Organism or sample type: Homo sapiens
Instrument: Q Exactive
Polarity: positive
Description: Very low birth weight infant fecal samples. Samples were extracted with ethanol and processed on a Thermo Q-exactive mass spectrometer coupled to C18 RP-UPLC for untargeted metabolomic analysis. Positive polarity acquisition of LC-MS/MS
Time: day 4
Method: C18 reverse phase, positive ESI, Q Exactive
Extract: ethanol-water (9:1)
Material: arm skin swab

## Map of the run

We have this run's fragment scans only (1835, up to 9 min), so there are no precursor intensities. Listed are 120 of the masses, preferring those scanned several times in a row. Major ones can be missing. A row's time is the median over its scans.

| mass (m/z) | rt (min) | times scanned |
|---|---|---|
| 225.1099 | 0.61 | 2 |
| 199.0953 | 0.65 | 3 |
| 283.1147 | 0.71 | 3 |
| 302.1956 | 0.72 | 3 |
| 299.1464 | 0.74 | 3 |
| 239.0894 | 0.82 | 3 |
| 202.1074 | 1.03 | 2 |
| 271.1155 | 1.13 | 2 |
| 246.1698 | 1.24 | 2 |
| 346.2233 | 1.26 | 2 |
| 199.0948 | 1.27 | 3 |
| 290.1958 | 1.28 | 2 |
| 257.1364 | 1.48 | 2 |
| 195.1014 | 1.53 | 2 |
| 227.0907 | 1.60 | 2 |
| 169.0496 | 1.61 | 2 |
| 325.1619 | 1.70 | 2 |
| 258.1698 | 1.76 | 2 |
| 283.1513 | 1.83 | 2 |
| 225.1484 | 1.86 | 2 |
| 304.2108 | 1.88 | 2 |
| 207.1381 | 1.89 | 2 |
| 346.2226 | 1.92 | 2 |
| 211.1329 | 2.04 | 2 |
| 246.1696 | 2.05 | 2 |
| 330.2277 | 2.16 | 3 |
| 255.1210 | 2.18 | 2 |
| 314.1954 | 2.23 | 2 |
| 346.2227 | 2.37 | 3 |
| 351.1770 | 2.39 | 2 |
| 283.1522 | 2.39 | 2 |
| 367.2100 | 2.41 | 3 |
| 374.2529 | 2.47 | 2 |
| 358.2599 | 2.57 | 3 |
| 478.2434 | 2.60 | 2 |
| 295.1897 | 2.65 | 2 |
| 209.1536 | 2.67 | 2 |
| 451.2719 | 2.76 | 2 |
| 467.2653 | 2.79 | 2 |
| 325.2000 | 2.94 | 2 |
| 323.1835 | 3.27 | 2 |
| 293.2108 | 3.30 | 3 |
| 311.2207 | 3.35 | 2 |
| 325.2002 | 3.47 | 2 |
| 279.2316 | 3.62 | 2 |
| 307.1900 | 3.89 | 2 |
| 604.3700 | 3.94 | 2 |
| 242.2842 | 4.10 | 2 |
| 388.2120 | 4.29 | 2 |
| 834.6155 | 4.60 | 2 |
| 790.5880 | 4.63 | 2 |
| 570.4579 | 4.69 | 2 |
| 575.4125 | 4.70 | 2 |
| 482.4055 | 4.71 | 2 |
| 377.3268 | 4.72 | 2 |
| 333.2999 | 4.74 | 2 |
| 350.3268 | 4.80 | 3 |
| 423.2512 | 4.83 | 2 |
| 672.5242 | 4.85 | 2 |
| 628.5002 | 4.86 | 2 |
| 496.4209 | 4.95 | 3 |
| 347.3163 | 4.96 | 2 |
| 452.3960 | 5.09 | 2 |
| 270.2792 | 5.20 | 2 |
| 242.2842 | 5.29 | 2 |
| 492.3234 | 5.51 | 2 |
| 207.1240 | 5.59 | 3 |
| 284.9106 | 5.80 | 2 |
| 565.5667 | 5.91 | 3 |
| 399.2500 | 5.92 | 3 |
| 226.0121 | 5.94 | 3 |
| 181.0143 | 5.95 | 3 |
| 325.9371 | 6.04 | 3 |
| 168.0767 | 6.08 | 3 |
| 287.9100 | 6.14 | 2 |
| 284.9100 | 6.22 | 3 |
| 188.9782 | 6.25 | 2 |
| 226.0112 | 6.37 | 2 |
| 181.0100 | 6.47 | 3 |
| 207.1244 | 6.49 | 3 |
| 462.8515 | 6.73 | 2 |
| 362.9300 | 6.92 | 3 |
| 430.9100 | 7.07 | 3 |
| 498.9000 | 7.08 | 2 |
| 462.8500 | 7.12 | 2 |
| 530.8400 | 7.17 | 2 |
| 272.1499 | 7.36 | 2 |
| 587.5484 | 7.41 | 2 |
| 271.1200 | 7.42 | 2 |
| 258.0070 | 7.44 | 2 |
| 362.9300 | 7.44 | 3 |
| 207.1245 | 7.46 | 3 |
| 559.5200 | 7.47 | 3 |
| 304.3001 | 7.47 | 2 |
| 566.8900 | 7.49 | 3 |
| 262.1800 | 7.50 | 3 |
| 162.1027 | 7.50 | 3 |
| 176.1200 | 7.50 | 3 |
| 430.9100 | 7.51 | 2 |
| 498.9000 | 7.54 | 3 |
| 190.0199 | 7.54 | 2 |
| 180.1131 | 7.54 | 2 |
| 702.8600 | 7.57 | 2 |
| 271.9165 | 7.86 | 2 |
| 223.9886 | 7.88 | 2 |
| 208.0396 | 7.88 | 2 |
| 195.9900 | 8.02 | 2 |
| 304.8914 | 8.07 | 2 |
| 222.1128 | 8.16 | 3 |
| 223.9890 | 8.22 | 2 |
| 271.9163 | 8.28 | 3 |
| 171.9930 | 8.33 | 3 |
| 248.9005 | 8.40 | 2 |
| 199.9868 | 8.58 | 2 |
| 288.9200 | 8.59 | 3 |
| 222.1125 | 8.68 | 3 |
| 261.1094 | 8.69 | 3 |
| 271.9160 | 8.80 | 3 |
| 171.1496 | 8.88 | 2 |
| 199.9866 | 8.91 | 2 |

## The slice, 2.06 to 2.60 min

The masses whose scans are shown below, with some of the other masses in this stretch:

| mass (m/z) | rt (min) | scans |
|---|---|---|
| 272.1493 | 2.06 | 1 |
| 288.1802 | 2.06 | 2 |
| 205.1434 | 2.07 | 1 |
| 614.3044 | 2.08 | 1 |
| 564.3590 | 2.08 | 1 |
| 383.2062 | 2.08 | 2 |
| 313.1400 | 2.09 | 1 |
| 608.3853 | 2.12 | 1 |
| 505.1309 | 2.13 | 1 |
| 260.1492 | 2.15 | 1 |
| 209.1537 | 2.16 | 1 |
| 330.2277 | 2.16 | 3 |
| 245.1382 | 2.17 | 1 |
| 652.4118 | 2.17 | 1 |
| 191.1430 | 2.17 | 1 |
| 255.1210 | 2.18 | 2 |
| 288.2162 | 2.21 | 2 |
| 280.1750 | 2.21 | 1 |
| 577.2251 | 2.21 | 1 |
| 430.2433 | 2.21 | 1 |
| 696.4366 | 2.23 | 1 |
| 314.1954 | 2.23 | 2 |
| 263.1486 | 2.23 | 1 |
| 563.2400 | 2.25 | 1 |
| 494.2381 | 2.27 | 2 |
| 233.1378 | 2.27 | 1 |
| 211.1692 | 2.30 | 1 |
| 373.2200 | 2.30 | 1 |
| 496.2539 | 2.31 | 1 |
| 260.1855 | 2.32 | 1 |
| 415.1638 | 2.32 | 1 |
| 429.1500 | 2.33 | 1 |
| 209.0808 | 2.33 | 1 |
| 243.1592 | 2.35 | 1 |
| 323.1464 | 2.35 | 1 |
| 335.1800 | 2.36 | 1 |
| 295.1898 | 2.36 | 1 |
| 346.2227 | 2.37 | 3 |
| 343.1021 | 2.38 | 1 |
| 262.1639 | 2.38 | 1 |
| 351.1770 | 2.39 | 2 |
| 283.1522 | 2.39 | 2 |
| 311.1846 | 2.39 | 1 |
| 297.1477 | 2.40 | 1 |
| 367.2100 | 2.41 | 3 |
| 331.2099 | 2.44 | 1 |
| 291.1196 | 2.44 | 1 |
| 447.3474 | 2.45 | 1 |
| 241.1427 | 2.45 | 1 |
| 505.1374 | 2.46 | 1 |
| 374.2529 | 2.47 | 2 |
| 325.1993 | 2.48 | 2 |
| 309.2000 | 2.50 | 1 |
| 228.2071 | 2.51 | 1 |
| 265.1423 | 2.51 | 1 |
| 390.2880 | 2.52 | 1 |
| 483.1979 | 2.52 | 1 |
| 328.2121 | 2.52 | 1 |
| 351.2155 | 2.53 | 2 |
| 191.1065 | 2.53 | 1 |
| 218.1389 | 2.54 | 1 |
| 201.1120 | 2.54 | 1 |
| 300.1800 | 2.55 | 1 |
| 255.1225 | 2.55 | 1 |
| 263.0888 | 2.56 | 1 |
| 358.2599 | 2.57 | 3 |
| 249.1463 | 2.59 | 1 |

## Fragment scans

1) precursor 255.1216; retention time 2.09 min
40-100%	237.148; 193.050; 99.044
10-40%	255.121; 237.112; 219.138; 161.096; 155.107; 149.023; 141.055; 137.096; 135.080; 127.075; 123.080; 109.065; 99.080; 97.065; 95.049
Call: Tentative composition C13H19O5+.
Peak assignments:
  95.049: C6H7O+
  97.065: C6H9O+
  99.044: C5H7O2+
  99.080: C6H11O+
  109.065: C7H9O+
  123.080: C8H11O+
  127.075: C7H11O2+
  135.080: C9H11O+
  137.096: C9H13O+
  141.055: C7H9O3+
  155.107: C9H15O2+
  161.096: C11H13O+
  193.050: C10H9O4+
  237.112: C13H17O4+
  255.121: precursor

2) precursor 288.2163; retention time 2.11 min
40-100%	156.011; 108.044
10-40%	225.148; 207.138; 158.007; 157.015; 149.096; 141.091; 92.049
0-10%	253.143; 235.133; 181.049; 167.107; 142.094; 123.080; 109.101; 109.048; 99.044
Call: Tentative composition C15H30NO4+. A better scan would help confirm this.

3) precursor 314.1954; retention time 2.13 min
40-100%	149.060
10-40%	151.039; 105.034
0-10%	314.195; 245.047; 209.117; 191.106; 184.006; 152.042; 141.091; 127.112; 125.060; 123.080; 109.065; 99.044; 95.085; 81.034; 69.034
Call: Tentative composition C16H28NO5+.
Peak assignments:
  105.034: C7H5O+
  125.060: C7H9O2+
  141.091: C8H13O2+
  149.060: C9H9O2+
  151.039: C8H7O3+
  209.117: C12H17O3+
  314.195: precursor
Chance of each structure for C16H24O5 [M+NH4]+:
  2-[2-(2-propan-2-yloxyethoxy)ethoxy]ethyl benzoate, CC(C)OCCOCCOCCOC(=O)c1ccccc1 (0.08)
  2-[2-(2-propoxyethoxy)ethoxy]ethyl benzoate, CCCOCCOCCOCCOC(=O)c1ccccc1 (in silico) (0.03)
  something else (0.89)

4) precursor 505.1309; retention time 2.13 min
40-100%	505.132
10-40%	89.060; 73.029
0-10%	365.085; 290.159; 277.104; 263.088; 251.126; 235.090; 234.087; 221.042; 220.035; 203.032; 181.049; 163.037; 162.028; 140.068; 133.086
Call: [M+Na]+ of C22H26O12; a weak lead is 4-Hydroxy-2-methoxyphenol 1-O-(6-O-syringoyl)glucoside, COc1cc(O)ccc1OC1OC(COC(=O)c2cc(OC)c(O)c(OC)c2)C(O)C(O)C1O or something close to it. Likely class: Tannins.
Peak assignments:
  73.029: C3H5O2+
  89.060: C4H9O2+
  133.086: C6H13O3+
  162.028: C7H7NaO3+•
  163.037: C7H8NaO3+
  181.049: C9H9O4+
  203.032: C9H8NaO4+
  220.035: C9H9NaO5+•
  221.042: C9H10NaO5+
  234.087: C11H15NaO4+•
  251.126: C12H20NaO4+
  263.088: C12H16NaO5+
  277.104: C13H18NaO5+
  365.085: C15H18NaO9+
  505.132: precursor
Chance of each structure for C22H26O12 [M+Na]+:
  4-Hydroxy-2-methoxyphenol 1-O-(6-O-syringoyl)glucoside, COc1cc(O)ccc1OC1OC(COC(=O)c2cc(OC)c(O)c(OC)c2)C(O)C(O)C1O (0.18)
  COc1cc(OC2OC(COC(=O)c3cc(OC)c(O)c(OC)c3)C(O)C(O)C2O)ccc1O (0.12)
  something else (0.70)

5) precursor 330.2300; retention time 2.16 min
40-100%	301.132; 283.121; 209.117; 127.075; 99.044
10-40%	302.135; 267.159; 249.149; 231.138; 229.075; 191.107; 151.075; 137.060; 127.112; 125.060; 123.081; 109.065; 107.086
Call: Low-mass fragments fit 127.112 C8H15O+, 127.075 C7H11O2+, 125.060 C7H9O2+, 123.081 C8H11O+, 109.065 C7H9O+, 107.086 C8H11+, 99.044 C5H7O2+.

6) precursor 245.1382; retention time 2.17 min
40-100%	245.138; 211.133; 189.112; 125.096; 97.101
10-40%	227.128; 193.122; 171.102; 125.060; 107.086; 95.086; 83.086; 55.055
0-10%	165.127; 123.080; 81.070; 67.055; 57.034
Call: Ion formula C12H21O5+; adduct and structure open.
Peak assignments:
  55.055: C4H7+
  57.034: C3H5O+
  67.055: C5H7+
  81.070: C6H9+
  83.086: C6H11+
  95.086: C7H11+
  97.101: C7H13+
  107.086: C8H11+
  123.080: C8H11O+
  125.060: C7H9O2+
  125.096: C8H13O+
  165.127: C11H17O+
  171.102: C9H15O3+
  189.112: C9H17O4+
  227.128: C12H19O4+
  245.138: precursor

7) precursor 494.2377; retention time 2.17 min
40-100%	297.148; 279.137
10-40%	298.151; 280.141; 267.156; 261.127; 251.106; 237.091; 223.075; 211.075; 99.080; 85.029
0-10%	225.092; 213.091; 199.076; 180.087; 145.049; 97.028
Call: Ion C25H36NO9+, likely [M+NH4]+ of C25H32O9; structure open.
Peak assignments:
  85.029: C4H5O2+
  97.028: C5H5O2+
  99.080: C6H11O+
  145.049: C6H9O4+
  180.087: C6H14NO5+
  199.076: C13H11O2+
  211.075: C14H11O2+
  213.091: C14H13O2+
  223.075: C15H11O2+
  225.092: C15H13O2+
  237.091: C16H13O2+
  251.106: C17H15O2+
  261.127: C19H17O+
  297.148: C19H21O3+

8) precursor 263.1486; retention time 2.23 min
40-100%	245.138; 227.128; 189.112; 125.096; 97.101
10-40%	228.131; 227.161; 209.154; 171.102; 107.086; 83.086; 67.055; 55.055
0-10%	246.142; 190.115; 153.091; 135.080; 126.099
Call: C12H22O6, [M+H]+: MG 9:1;O2 or an isomer (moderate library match). Belongs to monoacylglycerol.
Peak assignments:
  55.055: C4H7+
  67.055: C5H7+
  83.086: C6H11+
  97.101: C7H13+
  107.086: C8H11+
  125.096: C8H13O+
  135.080: C9H11O+
  153.091: C9H13O2+
  171.102: C9H15O3+
  189.112: C9H17O4+
  227.128: C12H19O4+
  245.138: C12H21O5+

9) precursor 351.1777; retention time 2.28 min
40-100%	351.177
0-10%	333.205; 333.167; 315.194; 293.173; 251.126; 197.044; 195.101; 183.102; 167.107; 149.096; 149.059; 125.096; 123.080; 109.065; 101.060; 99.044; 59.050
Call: Ion C17H28NaO6+, likely [M+Na]+ of C17H28O6; structure open.
Peak assignments:
  59.050: C3H7O+
  99.044: C5H7O2+
  101.060: C5H9O2+
  109.065: C7H9O+
  123.080: C8H11O+
  125.096: C8H13O+
  149.059: C9H9O2+
  149.096: C10H13O+
  167.107: C10H15O2+
  183.102: C10H15O3+
  195.101: C11H15O3+
  197.044: C9H9O5+
  251.126: C12H20NaO4+
  293.173: C15H26NaO4+
  333.167: C17H26NaO5+
  351.177: precursor

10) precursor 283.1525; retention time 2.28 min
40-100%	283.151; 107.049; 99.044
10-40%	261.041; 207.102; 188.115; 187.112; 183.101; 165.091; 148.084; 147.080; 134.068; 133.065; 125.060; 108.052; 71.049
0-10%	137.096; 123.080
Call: Low-mass fragments fit 137.096 C9H13O+, 125.060 C7H9O2+, 107.049 C7H7O+, 99.044 C5H7O2+, 71.049 C4H7O+.

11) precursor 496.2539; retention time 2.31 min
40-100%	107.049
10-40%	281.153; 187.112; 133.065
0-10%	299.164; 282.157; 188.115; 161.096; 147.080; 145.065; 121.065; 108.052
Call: [M+NH4]+ of C25H34O9; a weak lead is OCC1OC(OC(CCc2ccc(O)cc2)CC(O)CCc2ccc(O)cc2)C(O)C(O)C1O or something close to it.
Peak assignments:
  107.049: C7H7O+
  133.065: C9H9O+
  147.080: C10H11O+
  161.096: C11H13O+
  187.112: C13H15O+

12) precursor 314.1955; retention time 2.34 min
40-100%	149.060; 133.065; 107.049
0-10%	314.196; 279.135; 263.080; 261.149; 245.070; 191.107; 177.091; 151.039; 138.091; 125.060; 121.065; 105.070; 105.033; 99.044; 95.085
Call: Ion C16H28NO5+, likely [M+NH4]+ of C16H24O5; structure open.
Peak assignments:
  95.085: C7H11+
  105.033: C7H5O+
  107.049: C7H7O+
  133.065: C9H9O+
  149.060: C9H9O2+
  314.196: precursor

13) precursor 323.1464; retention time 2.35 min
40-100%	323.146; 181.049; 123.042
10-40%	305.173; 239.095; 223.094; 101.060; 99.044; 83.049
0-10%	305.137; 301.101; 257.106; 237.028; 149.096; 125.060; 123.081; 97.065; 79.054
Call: Ion C15H24NaO6+, likely [M+Na]+ of C15H24O6; structure open.
Peak assignments:
  79.054: C6H7+
  83.049: C5H7O+
  97.065: C6H9O+
  99.044: C5H7O2+
  101.060: C5H9O2+
  123.042: C5H8NaO2+
  123.081: C8H11O+
  125.060: C7H9O2+
  149.096: C10H13O+
  181.049: C9H9O4+
  223.094: C10H16NaO4+
  305.137: C15H22NaO5+
  323.146: precursor

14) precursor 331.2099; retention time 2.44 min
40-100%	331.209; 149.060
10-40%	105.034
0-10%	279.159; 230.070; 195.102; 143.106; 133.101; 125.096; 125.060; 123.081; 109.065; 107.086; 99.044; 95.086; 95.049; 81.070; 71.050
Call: Tentative composition C15H32NaO6+. Another ion of the same compound would help confirm this.

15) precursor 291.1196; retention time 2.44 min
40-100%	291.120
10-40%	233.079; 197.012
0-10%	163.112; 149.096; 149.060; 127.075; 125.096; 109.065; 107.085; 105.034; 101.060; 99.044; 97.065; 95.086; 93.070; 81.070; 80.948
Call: Tentative composition C14H20NaO5+.
Peak assignments:
  81.070: C6H9+
  93.070: C7H9+
  95.086: C7H11+
  97.065: C6H9O+
  99.044: C5H7O2+
  101.060: C5H9O2+
  105.034: C7H5O+
  107.085: C8H11+
  109.065: C7H9O+
  125.096: C8H13O+
  127.075: C7H11O2+
  149.060: C9H9O2+
  149.096: C10H13O+
  163.112: C11H15O+
  233.079: C11H14NaO4+
  291.120: precursor
Chance of each structure for C14H20O5 [M+Na]+:
  CCCCCc1oc(CCC(=O)O)c(C(=O)O)c1C (0.38)
  something else (0.62)

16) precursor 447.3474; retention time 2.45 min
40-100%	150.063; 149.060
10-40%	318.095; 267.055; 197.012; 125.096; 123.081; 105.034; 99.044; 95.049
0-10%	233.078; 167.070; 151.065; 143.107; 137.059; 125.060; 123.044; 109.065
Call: Low-mass fragments fit 143.107 C8H15O2+, 125.096 C8H13O+, 123.081 C8H11O+, 109.065 C7H9O+, 99.044 C5H7O2+.

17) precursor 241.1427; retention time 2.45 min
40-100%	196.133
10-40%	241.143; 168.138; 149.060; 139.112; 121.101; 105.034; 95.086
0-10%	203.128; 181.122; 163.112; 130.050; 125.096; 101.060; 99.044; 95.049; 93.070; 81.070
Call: Tentative composition C13H21O4+. Some main peaks are unassigned, so the spectrum may be mixed.

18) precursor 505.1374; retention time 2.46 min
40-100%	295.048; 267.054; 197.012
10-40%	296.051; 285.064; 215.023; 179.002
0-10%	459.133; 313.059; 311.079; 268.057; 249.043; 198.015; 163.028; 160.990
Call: Tentative formulas, best first: C21H29O12S+, score 0.39; C24H26ClN2O8+, score 0.17.

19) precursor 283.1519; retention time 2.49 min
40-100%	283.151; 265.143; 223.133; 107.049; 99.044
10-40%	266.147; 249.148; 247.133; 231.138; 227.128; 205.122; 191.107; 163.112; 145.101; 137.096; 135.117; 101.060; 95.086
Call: Low-mass fragments fit 145.101 C11H13+, 101.060 C5H9O2+, 99.044 C5H7O2+, 95.086 C7H11+.

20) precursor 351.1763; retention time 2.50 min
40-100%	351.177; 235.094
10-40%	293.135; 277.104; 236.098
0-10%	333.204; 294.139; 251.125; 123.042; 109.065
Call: Tentative composition C17H28NaO6+. A better scan would help confirm this.
Peak assignments:
  235.094: C11H16NaO4+
  277.104: C13H18NaO5+
  293.135: C14H22NaO5+
  351.177: precursor

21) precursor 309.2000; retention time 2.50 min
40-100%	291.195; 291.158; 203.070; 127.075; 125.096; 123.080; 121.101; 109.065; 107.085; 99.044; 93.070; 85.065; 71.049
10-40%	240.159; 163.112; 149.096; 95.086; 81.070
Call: Low-mass fragments fit 163.112 C11H15O+, 149.096 C10H13O+, 125.096 C8H13O+, 123.080 C8H11O+, 121.101 C9H13+, 109.065 C7H9O+, 107.085 C8H11+, 99.044 C5H7O2+, 95.086 C7H11+, 93.070 C7H9+, 85.065 C5H9O+, 81.070 C6H9+, 71.049 C4H7O+.

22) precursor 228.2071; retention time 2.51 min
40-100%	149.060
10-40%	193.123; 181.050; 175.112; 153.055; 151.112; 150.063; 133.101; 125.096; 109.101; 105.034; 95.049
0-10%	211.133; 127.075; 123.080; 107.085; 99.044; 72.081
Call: Tentative composition C12H26N3O+. A better scan would help confirm this. Some main peaks are unassigned, so the spectrum may be mixed.

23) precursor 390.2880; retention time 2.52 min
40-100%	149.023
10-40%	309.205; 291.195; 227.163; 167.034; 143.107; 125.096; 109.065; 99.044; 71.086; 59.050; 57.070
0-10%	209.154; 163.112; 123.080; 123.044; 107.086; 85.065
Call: Low-mass fragments fit 163.112 C11H15O+, 143.107 C8H15O2+, 125.096 C8H13O+, 123.044 C7H7O2+, 109.065 C7H9O+, 107.086 C8H11+, 99.044 C5H7O2+, 85.065 C5H9O+, 71.086 C5H11+, 59.050 C3H7O+, 57.070 C4H9+.

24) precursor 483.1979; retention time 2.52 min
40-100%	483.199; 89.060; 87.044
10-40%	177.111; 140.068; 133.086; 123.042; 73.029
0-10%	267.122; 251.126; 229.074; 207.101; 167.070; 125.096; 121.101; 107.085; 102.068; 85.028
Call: [M+Na]+ of C25H32O8; a weak lead is Aceroside I, OCC1OC(Oc2ccc3cc2Oc2ccc(cc2)CCC(O)CCCC3)C(O)C(O)C1O or something close to it. Another ion of the same compound would help confirm this.
Peak assignments:
  73.029: C3H5O2+
  85.028: C4H5O2+
  87.044: C4H7O2+
  89.060: C4H9O2+
  107.085: C8H11+
  121.101: C9H13+
  123.042: C5H8NaO2+
  125.096: C8H13O+
  133.086: C6H13O3+
  167.070: C9H11O3+
  177.111: C8H17O4+
  251.126: C12H20NaO4+
  483.199: precursor

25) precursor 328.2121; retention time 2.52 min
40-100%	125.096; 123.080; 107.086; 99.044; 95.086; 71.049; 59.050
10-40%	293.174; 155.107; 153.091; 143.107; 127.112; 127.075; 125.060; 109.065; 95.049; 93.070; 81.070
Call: Tentative composition C17H30NO5+. Another ion of the same compound would help confirm this.
Peak assignments:
  59.050: C3H7O+
  71.049: C4H7O+
  81.070: C6H9+
  93.070: C7H9+
  95.049: C6H7O+
  95.086: C7H11+
  99.044: C5H7O2+
  107.086: C8H11+
  109.065: C7H9O+
  123.080: C8H11O+
  125.060: C7H9O2+
  125.096: C8H13O+
  127.075: C7H11O2+
  127.112: C8H15O+
  143.107: C8H15O2+
  153.091: C9H13O2+
  155.107: C9H15O2+
  293.174: C17H25O4+

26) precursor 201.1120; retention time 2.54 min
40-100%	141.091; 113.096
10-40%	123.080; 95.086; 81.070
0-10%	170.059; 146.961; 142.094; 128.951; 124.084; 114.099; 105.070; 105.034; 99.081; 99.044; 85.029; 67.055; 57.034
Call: Ion C10H17O4+, likely [M+H]+ of C10H16O4; structure open.
Peak assignments:
  57.034: C3H5O+
  81.070: C6H9+
  85.029: C4H5O2+
  95.086: C7H11+
  99.044: C5H7O2+
  99.081: C6H11O+
  113.096: C7H13O+
  123.080: C8H11O+
  141.091: C8H13O2+

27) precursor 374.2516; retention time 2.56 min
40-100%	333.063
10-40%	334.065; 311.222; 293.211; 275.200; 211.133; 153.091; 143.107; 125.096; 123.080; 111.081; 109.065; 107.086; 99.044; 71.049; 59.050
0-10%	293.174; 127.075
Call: Ion C19H36NO6+, likely [M+NH4]+ of C19H32O6; structure open.
Peak assignments:
  59.050: C3H7O+
  71.049: C4H7O+
  99.044: C5H7O2+
  107.086: C8H11+
  109.065: C7H9O+
  111.081: C7H11O+
  123.080: C8H11O+
  125.096: C8H13O+
  127.075: C7H11O2+
  143.107: C8H15O2+
  153.091: C9H13O2+
  211.133: C12H19O3+
  275.200: C18H27O2+
  293.174: C17H25O4+
  293.211: C18H29O3+
  311.222: C18H31O4+

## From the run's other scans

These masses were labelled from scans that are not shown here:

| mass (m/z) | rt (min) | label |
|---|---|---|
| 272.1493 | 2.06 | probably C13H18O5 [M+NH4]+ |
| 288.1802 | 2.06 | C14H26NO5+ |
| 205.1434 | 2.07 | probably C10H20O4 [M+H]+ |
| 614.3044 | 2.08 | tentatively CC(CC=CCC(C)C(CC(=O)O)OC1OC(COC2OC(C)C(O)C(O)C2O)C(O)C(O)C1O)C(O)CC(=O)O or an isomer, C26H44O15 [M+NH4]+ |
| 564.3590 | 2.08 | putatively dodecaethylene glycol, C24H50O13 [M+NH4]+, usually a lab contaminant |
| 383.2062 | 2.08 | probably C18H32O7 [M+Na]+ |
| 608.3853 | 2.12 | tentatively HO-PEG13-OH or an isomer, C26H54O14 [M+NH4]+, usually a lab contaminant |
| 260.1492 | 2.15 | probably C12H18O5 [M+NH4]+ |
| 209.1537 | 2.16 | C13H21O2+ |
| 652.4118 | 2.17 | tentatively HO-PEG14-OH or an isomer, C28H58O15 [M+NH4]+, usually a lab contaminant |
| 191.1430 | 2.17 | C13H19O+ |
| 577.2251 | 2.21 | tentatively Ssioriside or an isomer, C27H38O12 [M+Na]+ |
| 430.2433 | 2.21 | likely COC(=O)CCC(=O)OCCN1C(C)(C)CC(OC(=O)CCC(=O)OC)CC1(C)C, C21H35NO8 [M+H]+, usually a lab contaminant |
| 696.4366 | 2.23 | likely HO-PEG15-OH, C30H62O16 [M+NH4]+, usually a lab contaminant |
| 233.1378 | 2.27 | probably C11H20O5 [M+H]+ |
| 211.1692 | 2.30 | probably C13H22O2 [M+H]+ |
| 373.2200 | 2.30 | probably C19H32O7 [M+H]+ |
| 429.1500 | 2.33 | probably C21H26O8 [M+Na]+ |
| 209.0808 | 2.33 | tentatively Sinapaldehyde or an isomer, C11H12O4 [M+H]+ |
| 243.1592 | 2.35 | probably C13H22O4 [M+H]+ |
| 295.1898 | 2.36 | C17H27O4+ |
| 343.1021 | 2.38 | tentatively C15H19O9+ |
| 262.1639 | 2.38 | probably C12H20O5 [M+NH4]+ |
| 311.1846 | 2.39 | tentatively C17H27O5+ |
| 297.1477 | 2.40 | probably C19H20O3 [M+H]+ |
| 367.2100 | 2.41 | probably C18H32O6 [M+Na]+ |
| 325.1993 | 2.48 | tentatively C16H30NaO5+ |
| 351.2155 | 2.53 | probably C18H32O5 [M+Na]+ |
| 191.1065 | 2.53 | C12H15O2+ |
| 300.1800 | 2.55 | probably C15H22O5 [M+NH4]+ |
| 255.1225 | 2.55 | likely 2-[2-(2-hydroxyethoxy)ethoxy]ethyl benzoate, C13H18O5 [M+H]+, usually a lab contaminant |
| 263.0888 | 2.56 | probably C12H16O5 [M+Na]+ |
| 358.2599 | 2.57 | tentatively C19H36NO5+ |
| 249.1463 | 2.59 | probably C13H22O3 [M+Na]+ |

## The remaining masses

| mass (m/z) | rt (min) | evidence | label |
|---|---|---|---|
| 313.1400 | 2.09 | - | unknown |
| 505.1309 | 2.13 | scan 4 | tentatively 4-Hydroxy-2-methoxyphenol 1-O-(6-O-syringoyl)glucoside or an isomer, C22H26O12 [M+Na]+ |
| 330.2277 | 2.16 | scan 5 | unknown |
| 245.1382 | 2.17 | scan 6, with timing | probably [M+H-H2O]+ of the molecule that gives 263.1486 (tentatively MG 9:1;O2 or an isomer) |
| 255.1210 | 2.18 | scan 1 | tentatively C13H19O5+ |
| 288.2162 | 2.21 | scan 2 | tentatively C15H30NO4+ |
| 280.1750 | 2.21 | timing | probably [M+NH4]+ of the molecule that gives 263.1486 (tentatively MG 9:1;O2 or an isomer) |
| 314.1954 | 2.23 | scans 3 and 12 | probably C16H24O5 [M+NH4]+ |
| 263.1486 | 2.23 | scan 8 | tentatively MG 9:1;O2 or an isomer, C12H22O6 [M+H]+ |
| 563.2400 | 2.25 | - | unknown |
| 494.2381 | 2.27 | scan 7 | probably C25H32O9 [M+NH4]+ |
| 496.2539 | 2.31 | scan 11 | tentatively OCC1OC(OC(CCc2ccc(O)cc2)CC(O)CCc2ccc(O)cc2)C(O)C(O)C1O or an isomer, C25H34O9 [M+NH4]+ |
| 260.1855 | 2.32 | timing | probably [M+NH4]+ of the molecule that gives 243.1592 (C13H22O4) |
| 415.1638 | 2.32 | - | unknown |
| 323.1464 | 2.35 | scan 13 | probably C15H24O6 [M+Na]+ |
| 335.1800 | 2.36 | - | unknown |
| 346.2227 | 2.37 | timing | probably [M+NH4]+ of the molecule that gives 351.1770 (C17H28O6) |
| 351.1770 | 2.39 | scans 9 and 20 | probably C17H28O6 [M+Na]+ |
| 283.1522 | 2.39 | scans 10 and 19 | unknown |
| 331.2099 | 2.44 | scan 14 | tentatively C15H32NaO6+ |
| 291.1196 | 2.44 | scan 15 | tentatively C14H20NaO5+ |
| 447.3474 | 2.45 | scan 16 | unknown |
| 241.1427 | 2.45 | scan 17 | tentatively C13H21O4+ (the spectrum may be mixed) |
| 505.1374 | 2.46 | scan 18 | unknown |
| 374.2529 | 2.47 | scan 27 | probably C19H32O6 [M+NH4]+ |
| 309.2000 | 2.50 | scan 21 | unknown |
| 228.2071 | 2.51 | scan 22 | tentatively C12H26N3O+ (the spectrum may be mixed) |
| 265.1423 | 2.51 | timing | probably [M+H-H2O]+ of the molecule that gives 300.1800 (C15H22O5) |
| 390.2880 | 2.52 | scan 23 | unknown |
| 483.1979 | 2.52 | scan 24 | tentatively Aceroside I or an isomer, C25H32O8 [M+Na]+ |
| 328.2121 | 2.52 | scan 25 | tentatively C17H30NO5+ |
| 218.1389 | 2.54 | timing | probably [M+NH4]+ of the molecule that gives 201.1120 (C10H16O4) |
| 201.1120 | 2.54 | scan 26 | probably C10H16O4 [M+H]+ |

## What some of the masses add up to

- At 2.23 min, 3 masses probably come from one molecule, tentatively MG 9:1;O2 or an isomer (C12H22O6): 263.1486 [M+H]+, 280.1750 [M+NH4]+ and 245.1382 [M+H-H2O]+.
- At 2.35 min, 2 masses probably come from one molecule, C13H22O4: 243.1592 [M+H]+ and 260.1855 [M+NH4]+.
- At 2.39 min, 2 masses probably come from one molecule, C17H28O6: 351.1770 [M+Na]+ and 346.2227 [M+NH4]+.
- At 2.54 min, 2 masses probably come from one molecule, C10H16O4: 201.1120 [M+H]+ and 218.1389 [M+NH4]+.
- At 2.55 min, 2 masses probably come from one molecule, C15H22O5: 300.1800 [M+NH4]+ and 265.1423 [M+H-H2O]+.